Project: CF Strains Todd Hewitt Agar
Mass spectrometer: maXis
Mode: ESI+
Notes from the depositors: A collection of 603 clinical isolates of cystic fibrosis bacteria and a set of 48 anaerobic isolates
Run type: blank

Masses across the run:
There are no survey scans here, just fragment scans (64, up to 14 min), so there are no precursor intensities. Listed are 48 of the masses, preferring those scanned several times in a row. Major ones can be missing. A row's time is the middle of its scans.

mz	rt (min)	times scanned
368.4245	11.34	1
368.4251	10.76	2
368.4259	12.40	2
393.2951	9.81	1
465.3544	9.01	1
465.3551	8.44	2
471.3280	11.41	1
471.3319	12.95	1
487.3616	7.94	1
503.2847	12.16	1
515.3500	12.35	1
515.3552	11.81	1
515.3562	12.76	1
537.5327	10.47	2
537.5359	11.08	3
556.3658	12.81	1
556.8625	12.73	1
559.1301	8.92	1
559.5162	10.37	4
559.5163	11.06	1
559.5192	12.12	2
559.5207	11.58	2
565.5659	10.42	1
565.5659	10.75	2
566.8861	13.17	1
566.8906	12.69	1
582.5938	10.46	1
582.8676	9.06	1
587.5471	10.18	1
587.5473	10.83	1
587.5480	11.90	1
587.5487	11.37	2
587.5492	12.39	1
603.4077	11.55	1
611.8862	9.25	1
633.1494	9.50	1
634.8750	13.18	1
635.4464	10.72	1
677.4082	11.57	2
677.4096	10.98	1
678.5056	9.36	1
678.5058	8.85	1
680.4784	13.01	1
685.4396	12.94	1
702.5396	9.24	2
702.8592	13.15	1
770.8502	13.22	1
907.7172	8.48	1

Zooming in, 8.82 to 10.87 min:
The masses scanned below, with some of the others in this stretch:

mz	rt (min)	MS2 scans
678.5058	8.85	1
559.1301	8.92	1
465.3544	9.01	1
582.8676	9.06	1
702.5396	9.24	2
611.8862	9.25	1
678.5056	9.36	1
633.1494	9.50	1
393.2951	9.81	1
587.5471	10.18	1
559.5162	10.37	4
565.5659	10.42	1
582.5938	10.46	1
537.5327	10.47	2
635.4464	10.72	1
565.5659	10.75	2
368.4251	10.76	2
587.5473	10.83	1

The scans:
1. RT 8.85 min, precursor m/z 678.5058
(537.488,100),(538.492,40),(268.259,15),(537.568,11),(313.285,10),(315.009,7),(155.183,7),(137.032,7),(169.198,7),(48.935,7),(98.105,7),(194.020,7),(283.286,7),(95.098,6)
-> Level 3: PE 31:0 | C36H72NO8P | [M+H]+.
Peaks: 537.488 C34H65O4+ | 194.020 C5H9NO5P+

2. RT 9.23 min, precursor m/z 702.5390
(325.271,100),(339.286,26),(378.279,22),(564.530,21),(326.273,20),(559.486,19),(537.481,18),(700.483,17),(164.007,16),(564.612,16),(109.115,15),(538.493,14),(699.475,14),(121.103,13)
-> No confident match or formula.

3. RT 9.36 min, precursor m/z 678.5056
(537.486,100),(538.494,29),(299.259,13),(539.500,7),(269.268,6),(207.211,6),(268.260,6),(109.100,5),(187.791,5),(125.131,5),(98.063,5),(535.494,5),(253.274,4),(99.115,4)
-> Lipid: PE 31:0 (C36H72NO8P, [M+H]+).
Peaks: 537.486 C34H65O4+ | 299.259 C18H35O3+ | 207.211 C15H27+ | 125.131 C9H17+ | 109.100 C8H13+ | 99.115 C7H15+

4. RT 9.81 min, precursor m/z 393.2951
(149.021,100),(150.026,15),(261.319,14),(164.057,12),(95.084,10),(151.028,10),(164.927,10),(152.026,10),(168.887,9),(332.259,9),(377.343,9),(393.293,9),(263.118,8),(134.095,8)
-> Tentatively Di(2-ethylhexyl) adipate, CCCCC(CC)COC(=O)CCCCC(=O)OCC(CC)CCCC (C22H42O4, [M+Na]+). A better scan would help confirm this. Confidence 0.60.
Possible structures for C22H42O4 [M+Na]+ (probability): Di(2-ethylhexyl) adipate, CCCCC(CC)COC(=O)CCCCC(=O)OCC(CC)CCCC, p=0.60 | Dioctyl adipate, CCCCCCCCOC(=O)CCCCC(=O)OCCCCCCCC, p=0.13 | bis(6-methylheptyl) hexanedioate, CC(C)CCCCCOC(=O)CCCCC(=O)OCCCCCC(C)C, p=0.03 | none of these, p=0.24

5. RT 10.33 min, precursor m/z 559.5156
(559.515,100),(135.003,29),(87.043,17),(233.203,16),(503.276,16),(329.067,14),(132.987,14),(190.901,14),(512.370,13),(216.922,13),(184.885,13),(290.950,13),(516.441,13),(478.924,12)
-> Ion formula probably C34H68N2NaO2+. Another ion of the same compound would help confirm this. Much of the strong signal is not assigned to this ion.

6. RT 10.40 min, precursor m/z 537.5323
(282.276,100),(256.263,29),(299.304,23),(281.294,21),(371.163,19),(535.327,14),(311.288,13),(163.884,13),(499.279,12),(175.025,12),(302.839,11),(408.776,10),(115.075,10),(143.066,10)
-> Ion formula probably C34H69N2O2+. A better scan would help confirm this. Much of the strong signal is not assigned to this ion.

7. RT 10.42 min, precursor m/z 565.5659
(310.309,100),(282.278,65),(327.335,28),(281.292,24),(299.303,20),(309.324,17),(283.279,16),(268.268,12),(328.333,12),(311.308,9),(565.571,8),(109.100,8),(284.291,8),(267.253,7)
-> [M+H]+ of C36H72N2O2; a weak lead is N-[2-(hexadecanoylamino)ethyl]octadecanamide, CCCCCCCCCCCCCCCCCC(=O)NCCNC(=O)CCCCCCCCCCCCCCC or something close to it. Confidence 0.69.
Peaks: 565.571 C36H73N2O2+ precursor | 327.335 C20H43N2O+ | 310.309 C20H40NO+ | 309.324 C20H41N2+ | 299.303 C18H39N2O+ | 282.278 C18H36NO+ | 281.292 C18H37N2+ | 109.100 C8H13+

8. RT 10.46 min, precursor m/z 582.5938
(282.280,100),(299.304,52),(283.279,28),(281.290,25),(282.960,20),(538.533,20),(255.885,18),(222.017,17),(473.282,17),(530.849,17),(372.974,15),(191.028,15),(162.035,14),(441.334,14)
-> Elutes with scan 7, and together they fit one molecule, C36H72N2O2, as [M+H]+ there and [M+NH4]+ here. That would make the ion C36H76N3O2+.

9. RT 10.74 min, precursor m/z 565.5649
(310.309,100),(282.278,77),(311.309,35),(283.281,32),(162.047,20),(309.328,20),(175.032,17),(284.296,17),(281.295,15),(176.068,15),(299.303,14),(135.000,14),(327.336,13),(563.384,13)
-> [M+H]+ of C36H72N2O2; a weak lead is N-[2-(hexadecanoylamino)ethyl]octadecanamide, CCCCCCCCCCCCCCCCCC(=O)NCCNC(=O)CCCCCCCCCCCCCCC or something close to it. A better scan would help confirm this. Confidence 0.69.
Peaks: 327.336 C20H43N2O+ | 310.309 C20H40NO+ | 309.328 C20H41N2+ | 299.303 C18H39N2O+ | 284.296 C18H38NO+ | 282.278 C18H36NO+ | 281.295 C18H37N2+

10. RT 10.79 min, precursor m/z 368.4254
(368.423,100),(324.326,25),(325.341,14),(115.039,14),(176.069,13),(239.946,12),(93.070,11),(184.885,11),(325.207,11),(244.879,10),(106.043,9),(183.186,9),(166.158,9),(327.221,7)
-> Ion formula probably C25H54N+. A better scan would help confirm this.

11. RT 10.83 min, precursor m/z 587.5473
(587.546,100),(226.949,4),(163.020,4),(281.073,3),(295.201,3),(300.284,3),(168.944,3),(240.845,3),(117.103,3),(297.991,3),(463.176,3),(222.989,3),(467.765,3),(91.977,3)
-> Elutes with scan 9, and together they fit one molecule, C36H72N2O2, as [M+H]+ there and [M+Na]+ here. So this ion is probably C36H72N2NaO2+.

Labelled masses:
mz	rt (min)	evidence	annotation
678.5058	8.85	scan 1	PE 31:0, C36H72NO8P [M+H]+
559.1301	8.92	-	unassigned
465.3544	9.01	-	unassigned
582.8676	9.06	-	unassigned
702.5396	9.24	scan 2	unassigned
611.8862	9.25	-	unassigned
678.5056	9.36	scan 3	PE 31:0, C36H72NO8P [M+H]+
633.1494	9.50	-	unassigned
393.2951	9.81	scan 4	tentatively Di(2-ethylhexyl) adipate, C22H42O4 [M+Na]+, usually a lab contaminant
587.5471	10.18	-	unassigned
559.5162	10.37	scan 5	tentatively C34H68N2NaO2+ (the spectrum may be mixed)
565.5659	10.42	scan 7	tentatively N-[2-(hexadecanoylamino)ethyl]octadecanamide or an isomer, C36H72N2O2 [M+H]+, usually a lab contaminant
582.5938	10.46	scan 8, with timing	probably [M+NH4]+ of the molecule that gives 565.5659 (tentatively N-[2-(hexadecanoylamino)ethyl]octadecanamide or an isomer), usually a lab contaminant
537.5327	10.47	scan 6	tentatively C34H69N2O2+ (the spectrum may be mixed)
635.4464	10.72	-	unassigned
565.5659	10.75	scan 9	tentatively N-[2-(hexadecanoylamino)ethyl]octadecanamide or an isomer, C36H72N2O2 [M+H]+, usually a lab contaminant
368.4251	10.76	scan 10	tentatively C25H54N+
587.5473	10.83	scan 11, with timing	probably [M+Na]+ of the molecule that gives 565.5659 (tentatively N-[2-(hexadecanoylamino)ethyl]octadecanamide or an isomer), usually a lab contaminant

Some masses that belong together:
- At 10.42 min, 2 masses probably come from one molecule, tentatively N-[2-(hexadecanoylamino)ethyl]octadecanamide or an isomer (C36H72N2O2), usually a lab contaminant: 565.5659 [M+H]+ and 582.5938 [M+NH4]+.
- At 10.75 min, 2 masses probably come from one molecule, tentatively N-[2-(hexadecanoylamino)ethyl]octadecanamide or an isomer (C36H72N2O2), usually a lab contaminant: 565.5659 [M+H]+ and 587.5473 [M+Na]+.